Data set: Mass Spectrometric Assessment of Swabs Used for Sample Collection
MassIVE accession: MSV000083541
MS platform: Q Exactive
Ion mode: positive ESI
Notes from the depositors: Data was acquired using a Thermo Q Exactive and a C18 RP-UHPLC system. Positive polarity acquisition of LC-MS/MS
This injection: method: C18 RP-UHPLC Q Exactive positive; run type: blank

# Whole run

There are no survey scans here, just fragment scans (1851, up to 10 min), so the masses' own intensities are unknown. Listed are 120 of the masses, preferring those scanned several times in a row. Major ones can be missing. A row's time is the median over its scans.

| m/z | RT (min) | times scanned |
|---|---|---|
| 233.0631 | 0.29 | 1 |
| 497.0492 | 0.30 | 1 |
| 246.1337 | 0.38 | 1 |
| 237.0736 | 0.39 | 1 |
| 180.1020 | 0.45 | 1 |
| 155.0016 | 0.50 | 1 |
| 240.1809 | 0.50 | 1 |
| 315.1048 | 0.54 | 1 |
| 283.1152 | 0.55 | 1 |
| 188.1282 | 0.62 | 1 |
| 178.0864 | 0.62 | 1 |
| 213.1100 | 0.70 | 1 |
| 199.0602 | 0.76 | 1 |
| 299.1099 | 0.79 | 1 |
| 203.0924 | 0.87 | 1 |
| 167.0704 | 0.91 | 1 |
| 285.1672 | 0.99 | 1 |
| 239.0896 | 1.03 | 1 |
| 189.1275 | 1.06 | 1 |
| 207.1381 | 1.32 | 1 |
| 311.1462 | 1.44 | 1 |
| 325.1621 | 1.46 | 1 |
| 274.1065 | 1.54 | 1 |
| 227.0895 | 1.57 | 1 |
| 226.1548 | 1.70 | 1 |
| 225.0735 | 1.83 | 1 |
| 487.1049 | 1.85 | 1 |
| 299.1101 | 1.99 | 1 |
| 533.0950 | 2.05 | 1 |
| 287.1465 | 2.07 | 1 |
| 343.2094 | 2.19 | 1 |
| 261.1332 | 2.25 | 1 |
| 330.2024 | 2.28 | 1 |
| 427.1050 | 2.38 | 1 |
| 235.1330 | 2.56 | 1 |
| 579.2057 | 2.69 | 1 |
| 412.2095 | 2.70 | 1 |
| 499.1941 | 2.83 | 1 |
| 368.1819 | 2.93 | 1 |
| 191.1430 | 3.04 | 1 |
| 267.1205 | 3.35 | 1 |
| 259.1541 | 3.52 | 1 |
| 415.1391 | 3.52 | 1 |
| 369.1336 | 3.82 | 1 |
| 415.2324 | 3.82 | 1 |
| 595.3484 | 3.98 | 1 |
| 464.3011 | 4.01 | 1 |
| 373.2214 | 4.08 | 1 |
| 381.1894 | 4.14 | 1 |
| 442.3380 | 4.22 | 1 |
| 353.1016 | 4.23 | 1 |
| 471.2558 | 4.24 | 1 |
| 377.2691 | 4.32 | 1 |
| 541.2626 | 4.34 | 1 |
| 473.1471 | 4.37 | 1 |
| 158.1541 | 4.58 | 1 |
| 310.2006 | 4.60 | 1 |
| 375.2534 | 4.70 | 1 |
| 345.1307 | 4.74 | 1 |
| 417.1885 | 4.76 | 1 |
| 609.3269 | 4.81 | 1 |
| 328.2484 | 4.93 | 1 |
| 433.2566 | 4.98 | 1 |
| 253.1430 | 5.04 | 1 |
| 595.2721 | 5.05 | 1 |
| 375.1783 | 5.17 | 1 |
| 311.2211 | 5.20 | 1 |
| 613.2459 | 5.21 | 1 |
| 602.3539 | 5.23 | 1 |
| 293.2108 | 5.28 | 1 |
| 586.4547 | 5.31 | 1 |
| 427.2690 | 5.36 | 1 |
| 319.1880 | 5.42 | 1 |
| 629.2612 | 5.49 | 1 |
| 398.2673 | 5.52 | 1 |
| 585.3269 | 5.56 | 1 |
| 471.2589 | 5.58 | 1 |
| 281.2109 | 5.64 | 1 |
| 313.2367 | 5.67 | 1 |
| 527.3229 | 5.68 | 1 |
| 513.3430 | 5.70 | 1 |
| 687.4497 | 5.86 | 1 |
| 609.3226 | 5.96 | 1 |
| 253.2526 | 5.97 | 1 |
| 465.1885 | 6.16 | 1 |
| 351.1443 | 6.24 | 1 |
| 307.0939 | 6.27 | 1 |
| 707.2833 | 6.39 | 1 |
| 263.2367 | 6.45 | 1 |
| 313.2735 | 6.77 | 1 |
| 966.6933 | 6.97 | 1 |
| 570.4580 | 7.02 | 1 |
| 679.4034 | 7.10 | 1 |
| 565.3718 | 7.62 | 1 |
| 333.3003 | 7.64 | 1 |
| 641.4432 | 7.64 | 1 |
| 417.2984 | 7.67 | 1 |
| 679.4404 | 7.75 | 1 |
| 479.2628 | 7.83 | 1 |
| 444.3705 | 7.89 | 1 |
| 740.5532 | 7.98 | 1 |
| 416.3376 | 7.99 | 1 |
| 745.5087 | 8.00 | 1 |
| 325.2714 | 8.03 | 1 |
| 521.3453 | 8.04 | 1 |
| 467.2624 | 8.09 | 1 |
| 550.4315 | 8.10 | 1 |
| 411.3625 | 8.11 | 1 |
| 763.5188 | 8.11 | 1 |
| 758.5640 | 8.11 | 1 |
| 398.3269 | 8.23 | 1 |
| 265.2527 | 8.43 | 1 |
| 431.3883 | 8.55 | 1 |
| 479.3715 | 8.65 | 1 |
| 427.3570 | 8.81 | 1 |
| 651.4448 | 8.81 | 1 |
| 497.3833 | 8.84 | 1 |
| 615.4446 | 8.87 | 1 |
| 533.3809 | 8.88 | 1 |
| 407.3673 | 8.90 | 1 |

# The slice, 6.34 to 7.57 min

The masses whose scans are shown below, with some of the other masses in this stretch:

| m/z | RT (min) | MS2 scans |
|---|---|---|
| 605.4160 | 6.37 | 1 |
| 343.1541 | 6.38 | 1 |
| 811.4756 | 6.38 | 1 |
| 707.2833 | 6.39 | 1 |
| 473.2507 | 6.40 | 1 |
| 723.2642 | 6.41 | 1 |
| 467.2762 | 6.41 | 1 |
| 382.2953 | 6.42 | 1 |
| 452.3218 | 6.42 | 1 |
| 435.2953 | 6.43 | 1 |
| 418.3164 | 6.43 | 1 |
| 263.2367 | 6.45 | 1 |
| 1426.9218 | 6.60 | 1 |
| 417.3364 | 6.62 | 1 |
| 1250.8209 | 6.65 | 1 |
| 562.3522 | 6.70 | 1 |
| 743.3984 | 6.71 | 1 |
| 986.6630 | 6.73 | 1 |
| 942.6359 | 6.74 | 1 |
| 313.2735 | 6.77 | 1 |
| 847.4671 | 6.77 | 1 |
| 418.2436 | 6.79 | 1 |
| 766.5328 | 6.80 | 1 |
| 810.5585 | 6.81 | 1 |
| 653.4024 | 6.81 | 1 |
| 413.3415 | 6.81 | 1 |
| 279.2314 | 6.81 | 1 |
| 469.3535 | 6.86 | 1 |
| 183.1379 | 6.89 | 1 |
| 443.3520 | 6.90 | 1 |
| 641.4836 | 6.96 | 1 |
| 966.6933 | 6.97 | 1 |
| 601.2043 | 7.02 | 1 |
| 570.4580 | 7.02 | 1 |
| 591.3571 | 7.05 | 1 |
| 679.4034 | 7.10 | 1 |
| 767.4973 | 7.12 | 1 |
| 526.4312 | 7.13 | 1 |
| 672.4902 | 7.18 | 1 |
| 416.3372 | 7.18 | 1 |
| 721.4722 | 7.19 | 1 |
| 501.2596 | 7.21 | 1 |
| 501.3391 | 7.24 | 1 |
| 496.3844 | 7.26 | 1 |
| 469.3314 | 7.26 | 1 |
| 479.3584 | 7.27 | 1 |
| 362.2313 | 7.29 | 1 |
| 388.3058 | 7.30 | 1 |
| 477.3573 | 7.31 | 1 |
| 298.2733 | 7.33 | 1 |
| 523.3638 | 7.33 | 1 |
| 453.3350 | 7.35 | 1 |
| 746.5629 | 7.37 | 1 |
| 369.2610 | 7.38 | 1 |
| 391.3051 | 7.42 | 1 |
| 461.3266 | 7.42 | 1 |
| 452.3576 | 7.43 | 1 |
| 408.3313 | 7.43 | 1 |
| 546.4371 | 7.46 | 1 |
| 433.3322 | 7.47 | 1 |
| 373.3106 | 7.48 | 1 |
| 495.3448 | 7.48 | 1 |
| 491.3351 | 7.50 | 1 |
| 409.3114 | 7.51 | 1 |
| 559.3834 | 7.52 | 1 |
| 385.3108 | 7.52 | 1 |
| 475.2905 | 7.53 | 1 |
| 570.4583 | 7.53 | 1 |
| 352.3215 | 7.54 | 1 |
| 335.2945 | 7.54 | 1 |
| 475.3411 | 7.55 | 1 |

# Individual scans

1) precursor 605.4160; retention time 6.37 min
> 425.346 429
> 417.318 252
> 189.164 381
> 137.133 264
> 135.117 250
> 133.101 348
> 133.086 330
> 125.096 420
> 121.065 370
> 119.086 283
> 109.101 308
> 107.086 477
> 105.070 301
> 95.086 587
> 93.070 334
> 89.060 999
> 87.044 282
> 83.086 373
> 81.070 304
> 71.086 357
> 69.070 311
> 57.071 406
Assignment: Ranked ion formulas (unconfirmed): C34H57N2O7+ 0.69. If C34H57N2O7+: peaks explained: 189.164 C14H21+, 137.133 C10H17+, 135.117 C10H15+, 133.101 C10H13+, 121.065 C8H9O+, 119.086 C9H11+, 109.101 C8H13+, 107.086 C8H11+, 105.070 C8H9+, 95.086 C7H11+, 93.070 C7H9+, 87.044 C4H7O2+, 83.086 C6H11+, 81.070 C6H9+, 71.086 C5H11+, 69.070 C5H9+, 57.071 C4H9+.

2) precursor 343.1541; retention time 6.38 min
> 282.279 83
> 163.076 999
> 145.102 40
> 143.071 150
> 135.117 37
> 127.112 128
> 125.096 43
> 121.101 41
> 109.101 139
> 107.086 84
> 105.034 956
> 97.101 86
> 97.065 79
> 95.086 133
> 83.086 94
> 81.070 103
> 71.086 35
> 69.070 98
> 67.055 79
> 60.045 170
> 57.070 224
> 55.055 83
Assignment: Likely Di(propylene glycol) dibenzoate, CC(COCC(C)OC(=O)c1ccccc1)OC(=O)c1ccccc1 or a close isomer (C20H22O5, [M+H]+). Likely class: Benzene and substituted derivatives.
Chance of each structure for C20H22O5 [M+H]+: Di(propylene glycol) dibenzoate, CC(COCC(C)OC(=O)c1ccccc1)OC(=O)c1ccccc1, p=0.48; 2-(2-benzoyloxypropoxy)propyl benzoate, CC(COC(=O)c1ccccc1)OCC(C)OC(=O)c1ccccc1, p=0.22; 3-(3-benzoyloxypropoxy)propyl benzoate, O=C(OCCCOCCCOC(=O)c1ccccc1)c1ccccc1, p=0.09; 1-(1-benzoyloxypropoxy)propyl benzoate, CCC(OC(=O)c1ccccc1)OC(CC)OC(=O)c1ccccc1, p=0.04; 2-(1-benzoyloxypropan-2-yloxy)propyl benzoate, CC(COC(=O)c1ccccc1)OC(C)COC(=O)c1ccccc1, p=0.04; none of these, p=0.13
Peak assignments: 55.055 = C4H7+; 57.070 = C4H9+; 67.055 = C5H7+; 69.070 = C5H9+; 81.070 = C6H9+; 83.086 = C6H11+; 95.086 = C7H11+; 97.065 = C6H9O+; 97.101 = C7H13+; 105.034 = C7H5O+; 107.086 = C8H11+; 109.101 = C8H13+; 127.112 = C8H15O+; 143.071 = C7H11O3+; 163.076 = C10H11O2+

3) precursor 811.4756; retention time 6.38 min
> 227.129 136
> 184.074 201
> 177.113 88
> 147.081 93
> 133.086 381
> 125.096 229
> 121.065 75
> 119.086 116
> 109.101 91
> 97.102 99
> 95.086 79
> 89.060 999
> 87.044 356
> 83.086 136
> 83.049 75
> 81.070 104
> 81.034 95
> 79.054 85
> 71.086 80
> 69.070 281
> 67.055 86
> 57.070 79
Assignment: Small ions: 133.086 C6H13O3+, 121.065 C8H9O+, 119.086 C9H11+, 109.101 C8H13+, 97.102 C7H13+, 95.086 C7H11+, 89.060 C4H9O2+, 87.044 C4H7O2+, 83.086 C6H11+, 83.049 C5H7O+, 81.070 C6H9+, 81.034 C5H5O+, 79.054 C6H7+, 71.086 C5H11+, 69.070 C5H9+, 67.055 C5H7+, 57.070 C4H9+. Possible markers: 133.086 (polyethylene glycol unit), 89.060 (polyethylene glycol unit).

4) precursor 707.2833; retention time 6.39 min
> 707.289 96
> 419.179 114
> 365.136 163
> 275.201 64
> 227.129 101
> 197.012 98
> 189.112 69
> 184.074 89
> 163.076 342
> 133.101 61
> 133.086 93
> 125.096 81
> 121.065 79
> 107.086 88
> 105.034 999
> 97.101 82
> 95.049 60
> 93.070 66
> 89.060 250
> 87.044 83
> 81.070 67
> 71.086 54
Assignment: Appears at about the same time as scan 2, and the two masses fit one molecule, C20H22O5, as [M+H]+ there and [2M+Na]+ here. Going by this scan only: Small ions: 133.101 C10H13+, 133.086 C6H13O3+, 121.065 C8H9O+, 107.086 C8H11+, 97.101 C7H13+, 95.049 C6H7O+, 93.070 C7H9+, 89.060 C4H9O2+, 87.044 C4H7O2+, 81.070 C6H9+, 71.086 C5H11+. Possible markers: 89.060 (polyethylene glycol unit). Ranked ion formulas (unconfirmed): C34H47N2O12S+ 0.13.

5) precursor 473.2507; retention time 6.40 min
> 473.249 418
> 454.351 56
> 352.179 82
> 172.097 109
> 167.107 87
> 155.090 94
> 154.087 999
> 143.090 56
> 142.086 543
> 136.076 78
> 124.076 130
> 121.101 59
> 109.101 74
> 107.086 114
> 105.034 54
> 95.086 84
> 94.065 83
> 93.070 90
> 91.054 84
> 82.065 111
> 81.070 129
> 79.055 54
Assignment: Best ion formula, uncertain: C22H42KO8+. This ion alone may not settle the call. Some main peaks are unassigned, so the spectrum may be mixed.

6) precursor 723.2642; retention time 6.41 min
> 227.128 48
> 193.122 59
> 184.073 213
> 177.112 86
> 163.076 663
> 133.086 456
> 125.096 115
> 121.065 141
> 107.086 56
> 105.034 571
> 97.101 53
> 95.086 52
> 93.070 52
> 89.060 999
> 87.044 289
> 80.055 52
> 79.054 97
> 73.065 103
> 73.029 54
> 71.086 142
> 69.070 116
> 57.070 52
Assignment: Ranked ion formulas (unconfirmed): C38H43O14+ 0.61. The first would be C38H42O14 as [M+H]+. If C38H43O14+: assigned product ions: 227.128 C12H19O4+, 193.122 C12H17O2+, 177.112 C8H17O4+, 163.076 C10H11O2+, 133.086 C6H13O3+, 121.065 C8H9O+, 107.086 C8H11+, 105.034 C7H5O+, 97.101 C7H13+, 95.086 C7H11+, 93.070 C7H9+, 89.060 C4H9O2+, 87.044 C4H7O2+, 79.054 C6H7+, 73.065 C4H9O+, 73.029 C3H5O2+, 71.086 C5H11+, 69.070 C5H9+, 57.070 C4H9+.

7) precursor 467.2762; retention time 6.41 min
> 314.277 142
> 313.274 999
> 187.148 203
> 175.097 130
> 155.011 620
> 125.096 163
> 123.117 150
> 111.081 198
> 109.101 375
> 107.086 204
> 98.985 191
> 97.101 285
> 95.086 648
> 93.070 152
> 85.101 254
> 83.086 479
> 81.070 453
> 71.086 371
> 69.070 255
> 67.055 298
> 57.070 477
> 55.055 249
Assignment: Best ion formula, uncertain: C22H44O8P+.
Peak assignments: 55.055 = C4H7+; 57.070 = C4H9+; 67.055 = C5H7+; 69.070 = C5H9+; 71.086 = C5H11+; 81.070 = C6H9+; 83.086 = C6H11+; 85.101 = C6H13+; 93.070 = C7H9+; 95.086 = C7H11+; 97.101 = C7H13+; 98.985 = H4O4P+; 107.086 = C8H11+; 109.101 = C8H13+; 111.081 = C7H11O+; 123.117 = C9H15+; 155.011 = C3H8O5P+; 175.097 = C8H15O4+; 187.148 = C14H19+; 313.274 = C19H37O3+

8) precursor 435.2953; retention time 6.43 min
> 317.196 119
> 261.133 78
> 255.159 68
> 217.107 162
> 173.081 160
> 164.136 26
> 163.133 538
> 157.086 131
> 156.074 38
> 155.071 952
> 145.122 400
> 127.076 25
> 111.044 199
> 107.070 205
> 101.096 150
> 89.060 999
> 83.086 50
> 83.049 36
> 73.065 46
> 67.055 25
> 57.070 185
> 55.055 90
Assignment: [M+H]+, C22H42O8, O(CCOCCOCCCC)C(=O)CCCCC(=O)OCCOCCOCCCC, Bis[2-(2-butoxyethoxy)ethyl] hexandioate [level 2] No standard was run, so an isomer is possible.
Peak assignments: 55.055 = C4H7+; 57.070 = C4H9+; 67.055 = C5H7+; 73.065 = C4H9O+; 83.049 = C5H7O+; 83.086 = C6H11+; 89.060 = C4H9O2+; 101.096 = C6H13O+; 107.070 = C4H11O3+; 111.044 = C6H7O2+; 127.076 = C7H11O2+; 145.122 = C8H17O2+; 155.071 = C8H11O3+; 157.086 = C8H13O3+; 163.133 = C8H19O3+; 173.081 = C8H13O4+; 217.107 = C10H17O5+; 261.133 = C12H21O6+; 317.196 = C16H29O6+

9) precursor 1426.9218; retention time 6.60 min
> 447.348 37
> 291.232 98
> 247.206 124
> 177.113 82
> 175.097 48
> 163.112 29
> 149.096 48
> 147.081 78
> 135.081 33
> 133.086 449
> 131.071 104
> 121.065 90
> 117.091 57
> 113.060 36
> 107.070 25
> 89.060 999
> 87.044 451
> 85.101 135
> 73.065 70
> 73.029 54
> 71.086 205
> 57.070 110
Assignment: Small ions: 133.086 C6H13O3+, 131.071 C6H11O3+, 121.065 C8H9O+, 117.091 C6H13O2+, 89.060 C4H9O2+, 87.044 C4H7O2+, 85.101 C6H13+, 73.065 C4H9O+, 73.029 C3H5O2+, 71.086 C5H11+, 57.070 C4H9+. Possible markers: 133.086 (polyethylene glycol unit), 89.060 (polyethylene glycol unit).

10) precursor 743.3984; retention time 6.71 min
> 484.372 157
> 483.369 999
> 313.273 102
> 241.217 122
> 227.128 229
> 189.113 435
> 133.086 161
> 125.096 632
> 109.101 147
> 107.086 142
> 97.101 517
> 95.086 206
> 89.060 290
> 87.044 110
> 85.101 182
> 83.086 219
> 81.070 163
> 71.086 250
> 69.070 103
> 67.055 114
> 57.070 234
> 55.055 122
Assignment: Tentatively the lipid PI 25:1;O2 (C34H63O15P, [M+H]+).
Peak assignments: 55.055 = C4H7+; 57.070 = C4H9+; 67.055 = C5H7+; 69.070 = C5H9+; 71.086 = C5H11+; 81.070 = C6H9+; 83.086 = C6H11+; 85.101 = C6H13+; 87.044 = C4H7O2+; 89.060 = C4H9O2+; 95.086 = C7H11+; 97.101 = C7H13+; 107.086 = C8H11+; 109.101 = C8H13+; 133.086 = C6H13O3+; 189.113 = C9H17O4+; 227.128 = C12H19O4+; 241.217 = C15H29O2+; 313.273 = C19H37O3+; 483.369 = C28H51O6+

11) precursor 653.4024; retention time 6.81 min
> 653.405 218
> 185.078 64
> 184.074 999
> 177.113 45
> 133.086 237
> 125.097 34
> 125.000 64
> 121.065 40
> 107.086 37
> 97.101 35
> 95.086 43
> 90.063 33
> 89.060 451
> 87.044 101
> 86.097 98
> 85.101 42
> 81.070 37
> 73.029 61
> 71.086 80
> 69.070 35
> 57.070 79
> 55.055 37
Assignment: Small ions: 133.086 C6H13O3+, 89.060 C4H9O2+, 87.044 C4H7O2+, 86.097 C5H12N+, 73.029 C3H5O2+, 71.086 C5H11+, 57.070 C4H9+. Possible markers: 133.086 (polyethylene glycol unit), 89.060 (polyethylene glycol unit).

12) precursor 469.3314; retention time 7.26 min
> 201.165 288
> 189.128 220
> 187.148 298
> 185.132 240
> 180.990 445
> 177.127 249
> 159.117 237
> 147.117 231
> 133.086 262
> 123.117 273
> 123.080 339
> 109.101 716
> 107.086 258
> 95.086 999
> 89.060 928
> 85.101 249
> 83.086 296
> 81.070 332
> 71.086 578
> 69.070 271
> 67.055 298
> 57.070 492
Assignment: Ion formula C30H45O4+; adduct and structure open.
Peak assignments: 57.070 = C4H9+; 67.055 = C5H7+; 69.070 = C5H9+; 71.086 = C5H11+; 81.070 = C6H9+; 83.086 = C6H11+; 85.101 = C6H13+; 95.086 = C7H11+; 107.086 = C8H11+; 109.101 = C8H13+; 123.080 = C8H11O+; 123.117 = C9H15+; 147.117 = C11H15+; 159.117 = C12H15+; 177.127 = C12H17O+; 185.132 = C14H17+; 187.148 = C14H19+; 189.128 = C13H17O+; 201.165 = C15H21+

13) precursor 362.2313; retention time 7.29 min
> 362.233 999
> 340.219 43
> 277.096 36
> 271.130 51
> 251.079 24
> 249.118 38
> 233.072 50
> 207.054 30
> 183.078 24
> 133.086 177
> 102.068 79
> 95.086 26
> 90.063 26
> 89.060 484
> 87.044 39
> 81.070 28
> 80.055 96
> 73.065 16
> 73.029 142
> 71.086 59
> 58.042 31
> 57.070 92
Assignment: Small ions: 133.086 C6H13O3+, 95.086 C7H11+, 89.060 C4H9O2+, 87.044 C4H7O2+, 81.070 C6H9+, 73.029 C3H5O2+, 71.086 C5H11+, 57.070 C4H9+. Possible markers: 133.086 (polyethylene glycol unit), 89.060 (polyethylene glycol unit).

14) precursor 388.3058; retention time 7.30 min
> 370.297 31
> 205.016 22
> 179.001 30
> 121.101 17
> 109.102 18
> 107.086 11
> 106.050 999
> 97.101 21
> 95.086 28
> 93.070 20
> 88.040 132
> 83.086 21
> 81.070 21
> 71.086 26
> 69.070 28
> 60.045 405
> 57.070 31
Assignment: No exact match. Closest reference: 3-hydroxyhexadecanoyl serine, CCCCCCCCCCCCCC(O)CC(=O)NC(CO)C(=O)O ([M+H]+ 360.2744), shifted by +28.0313 (+C2H4). Formula C21H41NO5, [M+H]+. Reads as C2H4 more (chain two carbons longer, or two methyls).
Peak assignments: 57.070 = C4H9+; 60.045 = C2H6NO+; 69.070 = C5H9+; 71.086 = C5H11+; 81.070 = C6H9+; 83.086 = C6H11+; 88.040 = C3H6NO2+; 93.070 = C7H9+; 95.086 = C7H11+; 97.101 = C7H13+; 106.050 = C3H8NO3+; 107.086 = C8H11+; 109.102 = C8H13+; 370.297 = C21H40NO4+ (loss of H2O)

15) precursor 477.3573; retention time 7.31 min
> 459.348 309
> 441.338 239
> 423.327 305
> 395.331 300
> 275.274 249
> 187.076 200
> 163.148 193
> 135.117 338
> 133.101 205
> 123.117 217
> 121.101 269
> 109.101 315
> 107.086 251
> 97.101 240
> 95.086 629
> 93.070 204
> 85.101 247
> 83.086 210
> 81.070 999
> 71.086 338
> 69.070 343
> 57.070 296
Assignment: Likely formula C29H48O5 ([M+H]+, ion C29H49O5+).
Peak assignments: 57.070 = C4H9+; 69.070 = C5H9+; 71.086 = C5H11+; 81.070 = C6H9+; 83.086 = C6H11+; 85.101 = C6H13+; 93.070 = C7H9+; 95.086 = C7H11+; 97.101 = C7H13+; 107.086 = C8H11+; 109.101 = C8H13+; 123.117 = C9H15+; 133.101 = C10H13+; 135.117 = C10H15+; 163.148 = C12H19+; 187.076 = C12H11O2+; 275.274 = C20H35+; 395.331 = C28H43O+; 423.327 = C29H43O2+ (loss of 3 H2O); 441.338 = C29H45O3+ (loss of 2 H2O); 459.348 = C29H47O4+ (loss of H2O)

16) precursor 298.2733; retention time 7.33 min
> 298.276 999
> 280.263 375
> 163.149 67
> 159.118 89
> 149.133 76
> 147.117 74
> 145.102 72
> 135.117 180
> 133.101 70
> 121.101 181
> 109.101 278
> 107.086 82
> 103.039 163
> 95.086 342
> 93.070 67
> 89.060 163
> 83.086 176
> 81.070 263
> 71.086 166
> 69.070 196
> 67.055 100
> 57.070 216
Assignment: Likely formula C18H32O2 ([M+NH4]+, ion C18H36NO2+).
Peak assignments: 57.070 = C4H9+; 67.055 = C5H7+; 69.070 = C5H9+; 71.086 = C5H11+; 81.070 = C6H9+; 83.086 = C6H11+; 93.070 = C7H9+; 95.086 = C7H11+; 107.086 = C8H11+; 109.101 = C8H13+; 133.101 = C10H13+; 135.117 = C10H15+; 145.102 = C11H13+; 147.117 = C11H15+; 149.133 = C11H17+; 159.118 = C12H15+; 163.149 = C12H19+; 298.276 = C18H36NO2+ (precursor)

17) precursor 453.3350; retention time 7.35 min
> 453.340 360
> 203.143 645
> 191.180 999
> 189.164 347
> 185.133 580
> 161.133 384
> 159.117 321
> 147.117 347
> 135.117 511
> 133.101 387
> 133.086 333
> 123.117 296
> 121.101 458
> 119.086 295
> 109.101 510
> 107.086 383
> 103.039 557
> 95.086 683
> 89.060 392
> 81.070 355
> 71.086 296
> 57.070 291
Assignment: Level 3: related to the [M+H-H2O]+ ion of Trametenolic acid, CC(C)=CCCC(C(=O)O)C1CCC2(C)C3=C(CCC12C)C1(C)CCC(O)C(C)(C)C1CC3, with +O -H2 (+13.9793 Da). Ion formula C30H45O3+. The formula is firmer than the structure.
Peak assignments: 81.070 = C6H9+; 95.086 = C7H11+; 107.086 = C8H11+; 109.101 = C8H13+; 119.086 = C9H11+; 123.117 = C9H15+; 133.101 = C10H13+; 135.117 = C10H15+; 147.117 = C11H15+; 159.117 = C12H15+; 161.133 = C12H17+; 185.133 = C14H17+; 189.164 = C14H21+; 191.180 = C14H23+; 203.143 = C14H19O+; 453.340 = C30H45O3+ (precursor)

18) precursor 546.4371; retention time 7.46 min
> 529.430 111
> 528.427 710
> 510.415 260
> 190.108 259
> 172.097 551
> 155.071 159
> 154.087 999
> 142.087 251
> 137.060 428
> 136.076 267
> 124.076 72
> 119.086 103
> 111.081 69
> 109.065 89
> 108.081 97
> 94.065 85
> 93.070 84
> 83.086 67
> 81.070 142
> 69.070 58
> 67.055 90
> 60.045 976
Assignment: Mass differences fit H2O to 528.427, 2 H2O to 510.415. Ranked ion formulas (unconfirmed): C30H60NO7+ 0.84. The first would be C30H59NO7 as [M+H]+. If C30H60NO7+: assigned ions: 528.427 C30H58NO6+, 510.415 C30H56NO5+, 190.108 C8H16NO4+, 172.097 C8H14NO3+, 155.071 C8H11O3+, 154.087 C8H12NO2+, 142.087 C7H12NO2+, 137.060 C8H9O2+, 136.076 C8H10NO+, 124.076 C7H10NO+, 119.086 C9H11+, 111.081 C7H11O+, 109.065 C7H9O+, 108.081 C7H10N+, 94.065 C6H8N+, 93.070 C7H9+, 83.086 C6H11+, 81.070 C6H9+, 69.070 C5H9+, 67.055 C5H7+, 60.045 C2H6NO+.

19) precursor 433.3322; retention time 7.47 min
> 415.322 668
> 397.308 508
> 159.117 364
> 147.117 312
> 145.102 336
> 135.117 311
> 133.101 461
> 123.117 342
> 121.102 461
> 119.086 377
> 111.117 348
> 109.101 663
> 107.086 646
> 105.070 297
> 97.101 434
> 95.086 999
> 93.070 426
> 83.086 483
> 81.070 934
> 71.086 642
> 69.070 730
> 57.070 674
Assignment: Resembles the [M+H-H2O]+ spectrum of cholestan-6-oxo-3,5-diol (LMST01010126) (CC(C)CCCC(C)C1CCC2C3CC(=O)C4(O)CC(O)CCC4(C)C3CCC12C, m/z 401.3414); the precursor differs by +O2. Ion formula C27H45O4+. Treat the relationship as a lead only.
Peak assignments: 57.070 = C4H9+; 69.070 = C5H9+; 71.086 = C5H11+; 81.070 = C6H9+; 83.086 = C6H11+; 93.070 = C7H9+; 95.086 = C7H11+; 97.101 = C7H13+; 105.070 = C8H9+; 107.086 = C8H11+; 109.101 = C8H13+; 111.117 = C8H15+; 119.086 = C9H11+; 123.117 = C9H15+; 133.101 = C10H13+; 135.117 = C10H15+; 145.102 = C11H13+; 147.117 = C11H15+; 159.117 = C12H15+; 415.322 = C27H43O3+ (loss of H2O)

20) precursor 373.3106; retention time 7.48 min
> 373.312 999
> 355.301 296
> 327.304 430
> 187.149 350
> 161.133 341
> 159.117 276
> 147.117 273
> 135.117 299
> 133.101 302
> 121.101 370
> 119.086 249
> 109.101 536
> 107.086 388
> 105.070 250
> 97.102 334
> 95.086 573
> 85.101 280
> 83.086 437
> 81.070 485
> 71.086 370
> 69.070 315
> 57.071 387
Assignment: Best ion formula, uncertain: C25H41O2+.
Peak assignments: 57.071 = C4H9+; 69.070 = C5H9+; 71.086 = C5H11+; 81.070 = C6H9+; 83.086 = C6H11+; 85.101 = C6H13+; 95.086 = C7H11+; 97.102 = C7H13+; 105.070 = C8H9+; 107.086 = C8H11+; 109.101 = C8H13+; 119.086 = C9H11+; 133.101 = C10H13+; 135.117 = C10H15+; 147.117 = C11H15+; 159.117 = C12H15+; 161.133 = C12H17+; 187.149 = C14H19+; 327.304 = C24H39+ (loss of CH2O2); 355.301 = C25H39O+ (loss of H2O); 373.312 = C25H41O2+ (precursor)

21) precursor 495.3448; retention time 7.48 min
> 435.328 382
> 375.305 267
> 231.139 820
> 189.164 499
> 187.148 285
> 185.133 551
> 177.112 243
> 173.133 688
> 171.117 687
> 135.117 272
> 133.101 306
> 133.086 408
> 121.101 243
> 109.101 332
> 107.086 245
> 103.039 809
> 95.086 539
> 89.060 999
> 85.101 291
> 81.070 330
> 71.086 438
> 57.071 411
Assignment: Ranked ion formulas (unconfirmed): C25H52O7P+ 0.52. The first would be C25H51O7P as [M+H]+. If C25H52O7P+: assigned ions: 231.139 C15H19O2+, 189.164 C14H21+, 187.148 C14H19+, 185.133 C14H17+, 173.133 C13H17+, 171.117 C13H15+, 135.117 C10H15+, 133.101 C10H13+, 109.101 C8H13+, 107.086 C8H11+, 103.039 C4H7O3+, 95.086 C7H11+, 85.101 C6H13+, 81.070 C6H9+, 71.086 C5H11+, 57.071 C4H9+. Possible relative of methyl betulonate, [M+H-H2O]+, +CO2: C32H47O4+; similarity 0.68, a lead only.

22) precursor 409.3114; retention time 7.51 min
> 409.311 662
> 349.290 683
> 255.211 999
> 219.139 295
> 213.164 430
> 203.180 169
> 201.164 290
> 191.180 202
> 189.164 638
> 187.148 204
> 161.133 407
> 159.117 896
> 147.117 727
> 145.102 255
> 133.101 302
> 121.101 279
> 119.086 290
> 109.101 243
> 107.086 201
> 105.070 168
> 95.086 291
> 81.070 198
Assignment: The ion is best explained as C28H41O2+.
Peak assignments: 81.070 = C6H9+; 95.086 = C7H11+; 105.070 = C8H9+; 107.086 = C8H11+; 109.101 = C8H13+; 119.086 = C9H11+; 133.101 = C10H13+; 145.102 = C11H13+; 147.117 = C11H15+; 159.117 = C12H15+; 161.133 = C12H17+; 187.148 = C14H19+; 189.164 = C14H21+; 191.180 = C14H23+; 201.164 = C15H21+; 203.180 = C15H23+; 213.164 = C16H21+; 219.139 = C14H19O2+; 255.211 = C19H27+; 349.290 = C26H37+ (loss of C2H4O2); 409.311 = C28H41O2+ (precursor)

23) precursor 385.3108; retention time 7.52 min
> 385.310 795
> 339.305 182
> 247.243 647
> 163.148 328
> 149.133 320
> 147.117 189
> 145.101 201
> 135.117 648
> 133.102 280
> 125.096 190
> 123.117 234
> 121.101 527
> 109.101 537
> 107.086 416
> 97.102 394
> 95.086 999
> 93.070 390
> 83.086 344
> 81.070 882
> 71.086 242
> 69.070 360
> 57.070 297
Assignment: Ion formula C26H41O2+; adduct and structure open.
Peak assignments: 57.070 = C4H9+; 69.070 = C5H9+; 71.086 = C5H11+; 81.070 = C6H9+; 83.086 = C6H11+; 93.070 = C7H9+; 95.086 = C7H11+; 97.102 = C7H13+; 107.086 = C8H11+; 109.101 = C8H13+; 123.117 = C9H15+; 133.102 = C10H13+; 135.117 = C10H15+; 145.101 = C11H13+; 147.117 = C11H15+; 149.133 = C11H17+; 163.148 = C12H19+; 247.243 = C18H31+; 339.305 = C25H39+ (loss of CH2O2); 385.310 = C26H41O2+ (precursor)

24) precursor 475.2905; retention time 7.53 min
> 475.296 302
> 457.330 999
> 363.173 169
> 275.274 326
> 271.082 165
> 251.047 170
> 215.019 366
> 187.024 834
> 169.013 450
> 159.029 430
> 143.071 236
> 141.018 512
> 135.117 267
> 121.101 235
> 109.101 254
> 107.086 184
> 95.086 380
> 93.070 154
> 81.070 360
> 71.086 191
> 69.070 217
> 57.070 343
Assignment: Likely formula C24H42O9 ([M+H]+, ion C24H43O9+). This scan alone may not settle the call.
Peak assignments: 57.070 = C4H9+; 69.070 = C5H9+; 71.086 = C5H11+; 81.070 = C6H9+; 93.070 = C7H9+; 95.086 = C7H11+; 107.086 = C8H11+; 109.101 = C8H13+; 135.117 = C10H15+; 141.018 = C6H5O4+; 143.071 = C7H11O3+; 159.029 = C6H7O5+; 169.013 = C7H5O5+; 187.024 = C7H7O6+; 215.019 = C8H7O7+; 275.274 = C20H35+; 475.296 = C24H43O9+ (precursor)

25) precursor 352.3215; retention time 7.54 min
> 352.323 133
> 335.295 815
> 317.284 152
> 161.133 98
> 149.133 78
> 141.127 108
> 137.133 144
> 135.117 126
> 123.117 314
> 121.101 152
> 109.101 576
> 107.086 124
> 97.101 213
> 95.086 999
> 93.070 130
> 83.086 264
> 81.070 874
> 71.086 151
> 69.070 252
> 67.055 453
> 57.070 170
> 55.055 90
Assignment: Tentatively the lipid FA 22:3 (C22H38O2, [M+NH4]+).
Peak assignments: 55.055 = C4H7+; 57.070 = C4H9+; 67.055 = C5H7+; 69.070 = C5H9+; 71.086 = C5H11+; 81.070 = C6H9+; 83.086 = C6H11+; 93.070 = C7H9+; 95.086 = C7H11+; 97.101 = C7H13+; 107.086 = C8H11+; 109.101 = C8H13+; 123.117 = C9H15+; 135.117 = C10H15+; 137.133 = C10H17+; 141.127 = C9H17O+; 149.133 = C11H17+; 161.133 = C12H17+; 317.284 = C22H37O+ (loss of H2O + NH3); 335.295 = C22H39O2+ (loss of NH3); 352.323 = C22H42NO2+ (precursor)

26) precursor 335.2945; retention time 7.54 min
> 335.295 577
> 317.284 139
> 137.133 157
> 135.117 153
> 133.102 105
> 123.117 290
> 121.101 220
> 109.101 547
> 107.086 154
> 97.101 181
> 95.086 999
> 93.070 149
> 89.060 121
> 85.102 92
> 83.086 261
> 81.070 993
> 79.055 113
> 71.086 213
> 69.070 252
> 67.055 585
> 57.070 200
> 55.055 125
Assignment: Comes out with scan 25, and the two masses fit one molecule, C22H38O2, as [M+NH4]+ there and [M+H]+ here. That would make the ion C22H39O2+.
Peak assignments: 55.055 = C4H7+; 57.070 = C4H9+; 67.055 = C5H7+; 69.070 = C5H9+; 71.086 = C5H11+; 79.055 = C6H7+; 81.070 = C6H9+; 83.086 = C6H11+; 85.102 = C6H13+; 93.070 = C7H9+; 95.086 = C7H11+; 97.101 = C7H13+; 107.086 = C8H11+; 109.101 = C8H13+; 123.117 = C9H15+; 133.102 = C10H13+; 135.117 = C10H15+; 137.133 = C10H17+; 317.284 = C22H37O+ (loss of H2O); 335.295 = C22H39O2+ (precursor)

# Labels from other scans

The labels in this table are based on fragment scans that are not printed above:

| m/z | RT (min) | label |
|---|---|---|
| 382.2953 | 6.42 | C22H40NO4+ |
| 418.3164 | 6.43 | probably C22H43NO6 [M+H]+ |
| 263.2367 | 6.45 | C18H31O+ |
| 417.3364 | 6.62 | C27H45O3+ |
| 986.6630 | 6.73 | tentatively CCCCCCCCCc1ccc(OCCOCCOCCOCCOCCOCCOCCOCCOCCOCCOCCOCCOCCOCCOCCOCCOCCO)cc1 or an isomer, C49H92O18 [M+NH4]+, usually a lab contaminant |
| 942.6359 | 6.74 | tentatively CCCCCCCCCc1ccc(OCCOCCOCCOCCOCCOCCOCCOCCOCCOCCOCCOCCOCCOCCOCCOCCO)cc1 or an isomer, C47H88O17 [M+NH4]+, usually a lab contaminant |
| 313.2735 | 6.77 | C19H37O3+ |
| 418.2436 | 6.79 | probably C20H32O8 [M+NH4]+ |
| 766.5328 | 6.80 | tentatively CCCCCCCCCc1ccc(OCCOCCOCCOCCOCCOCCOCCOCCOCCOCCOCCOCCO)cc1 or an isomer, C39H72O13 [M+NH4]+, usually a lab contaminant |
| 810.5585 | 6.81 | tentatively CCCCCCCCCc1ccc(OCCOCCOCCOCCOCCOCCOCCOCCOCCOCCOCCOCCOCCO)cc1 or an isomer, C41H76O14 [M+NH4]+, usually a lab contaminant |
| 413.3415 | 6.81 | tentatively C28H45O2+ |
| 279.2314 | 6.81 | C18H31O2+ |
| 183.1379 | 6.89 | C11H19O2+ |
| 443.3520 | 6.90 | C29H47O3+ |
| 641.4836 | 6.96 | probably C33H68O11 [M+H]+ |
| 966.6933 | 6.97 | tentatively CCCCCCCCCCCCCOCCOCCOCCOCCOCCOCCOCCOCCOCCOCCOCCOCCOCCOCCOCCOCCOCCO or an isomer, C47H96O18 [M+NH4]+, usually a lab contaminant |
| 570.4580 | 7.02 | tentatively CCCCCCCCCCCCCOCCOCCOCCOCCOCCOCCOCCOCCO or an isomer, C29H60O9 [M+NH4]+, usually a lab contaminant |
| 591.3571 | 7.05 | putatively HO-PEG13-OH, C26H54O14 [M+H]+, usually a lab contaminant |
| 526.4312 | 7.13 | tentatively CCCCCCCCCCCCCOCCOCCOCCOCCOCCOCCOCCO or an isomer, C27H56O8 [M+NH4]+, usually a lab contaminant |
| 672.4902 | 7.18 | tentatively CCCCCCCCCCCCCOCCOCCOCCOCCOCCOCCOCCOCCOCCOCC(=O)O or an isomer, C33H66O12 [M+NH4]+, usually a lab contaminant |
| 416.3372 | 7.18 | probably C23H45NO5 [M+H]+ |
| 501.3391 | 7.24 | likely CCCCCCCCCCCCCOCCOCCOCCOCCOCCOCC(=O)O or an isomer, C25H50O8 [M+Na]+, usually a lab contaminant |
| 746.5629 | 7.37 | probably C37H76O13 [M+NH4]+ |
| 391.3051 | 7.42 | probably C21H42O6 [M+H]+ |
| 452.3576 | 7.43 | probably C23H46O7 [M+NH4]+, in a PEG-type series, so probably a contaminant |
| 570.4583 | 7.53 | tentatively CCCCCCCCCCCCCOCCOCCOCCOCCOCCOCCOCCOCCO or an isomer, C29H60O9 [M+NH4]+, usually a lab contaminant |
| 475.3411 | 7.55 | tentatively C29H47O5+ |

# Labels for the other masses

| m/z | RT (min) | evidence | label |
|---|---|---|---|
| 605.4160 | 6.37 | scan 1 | not assigned |
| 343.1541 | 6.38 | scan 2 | likely Di(propylene glycol) dibenzoate or an isomer, C20H22O5 [M+H]+, usually a lab contaminant |
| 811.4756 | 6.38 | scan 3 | not assigned |
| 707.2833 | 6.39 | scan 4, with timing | probably [2M+Na]+ of the molecule that gives 343.1541 (likely Di(propylene glycol) dibenzoate or an isomer), usually a lab contaminant |
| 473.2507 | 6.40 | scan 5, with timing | probably [M+K]+ of the molecule that gives 435.2953 (putatively Bis[2-(2-butoxyethoxy)ethyl] hexandioate), usually a lab contaminant |
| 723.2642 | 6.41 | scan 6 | not assigned |
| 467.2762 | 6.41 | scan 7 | tentatively C22H44O8P+ |
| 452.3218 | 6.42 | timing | probably [M+NH4]+ of the molecule that gives 435.2953 (putatively Bis[2-(2-butoxyethoxy)ethyl] hexandioate), usually a lab contaminant |
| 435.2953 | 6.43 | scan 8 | putatively Bis[2-(2-butoxyethoxy)ethyl] hexandioate, C22H42O8 [M+H]+, usually a lab contaminant |
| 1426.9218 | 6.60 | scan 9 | not assigned |
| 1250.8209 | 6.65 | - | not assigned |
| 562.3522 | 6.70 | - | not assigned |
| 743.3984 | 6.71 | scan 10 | tentatively PI 25:1;O2, C34H63O15P [M+H]+ |
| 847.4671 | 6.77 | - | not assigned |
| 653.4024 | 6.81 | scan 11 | not assigned |
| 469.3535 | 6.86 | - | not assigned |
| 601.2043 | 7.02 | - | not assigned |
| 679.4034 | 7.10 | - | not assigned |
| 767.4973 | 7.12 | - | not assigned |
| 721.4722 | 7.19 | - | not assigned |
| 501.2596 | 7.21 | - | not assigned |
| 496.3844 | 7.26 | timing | probably [M+NH4]+ of the molecule that gives 501.3391 (likely CCCCCCCCCCCCCOCCOCCOCCOCCOCCOCC(=O)O or an isomer), usually a lab contaminant |
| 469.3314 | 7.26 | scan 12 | C30H45O4+ |
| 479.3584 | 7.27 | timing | probably [M+H]+ of the molecule that gives 501.3391 (likely CCCCCCCCCCCCCOCCOCCOCCOCCOCCOCC(=O)O or an isomer), usually a lab contaminant |
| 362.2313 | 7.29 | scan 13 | not assigned |
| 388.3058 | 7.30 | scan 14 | probably C21H41NO5 [M+H]+ |
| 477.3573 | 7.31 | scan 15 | probably C29H48O5 [M+H]+ |
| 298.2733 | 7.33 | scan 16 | probably C18H32O2 [M+NH4]+ |
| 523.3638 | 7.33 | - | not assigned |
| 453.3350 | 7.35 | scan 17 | C30H45O3+ |
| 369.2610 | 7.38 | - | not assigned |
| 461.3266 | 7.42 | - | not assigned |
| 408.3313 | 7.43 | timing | probably [M+NH4]+ of the molecule that gives 391.3051 (C21H42O6) |
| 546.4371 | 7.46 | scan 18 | not assigned |
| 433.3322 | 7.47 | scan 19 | C27H45O4+ |
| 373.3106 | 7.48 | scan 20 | tentatively C25H41O2+ |
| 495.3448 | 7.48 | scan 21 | not assigned |
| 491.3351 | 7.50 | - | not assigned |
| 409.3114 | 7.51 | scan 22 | C28H41O2+ |
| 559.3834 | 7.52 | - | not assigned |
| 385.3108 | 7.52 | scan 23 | C26H41O2+ |
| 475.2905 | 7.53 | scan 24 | probably C24H42O9 [M+H]+ |
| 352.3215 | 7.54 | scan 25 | tentatively FA 22:3, C22H38O2 [M+NH4]+ |
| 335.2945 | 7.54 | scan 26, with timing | probably [M+H]+ of the molecule that gives 352.3215 (tentatively FA 22:3) |

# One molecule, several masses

- At 6.38 min, 2 masses probably come from one molecule, likely Di(propylene glycol) dibenzoate or an isomer (C20H22O5), usually a lab contaminant: 343.1541 [M+H]+ and 707.2833 [2M+Na]+.
- At 6.43 min, 3 masses probably come from one molecule, putatively Bis[2-(2-butoxyethoxy)ethyl] hexandioate (C22H42O8), usually a lab contaminant: 435.2953 [M+H]+, 452.3218 [M+NH4]+ and 473.2507 [M+K]+.
- At 7.24 min, 3 masses probably come from one molecule, likely CCCCCCCCCCCCCOCCOCCOCCOCCOCCOCC(=O)O or an isomer (C25H50O8), usually a lab contaminant: 501.3391 [M+Na]+, 479.3584 [M+H]+ and 496.3844 [M+NH4]+.
- At 7.42 min, 2 masses probably come from one molecule, C21H42O6: 391.3051 [M+H]+ and 408.3313 [M+NH4]+.
- At 7.54 min, 2 masses probably come from one molecule, tentatively FA 22:3 (C22H38O2): 352.3215 [M+NH4]+ and 335.2945 [M+H]+.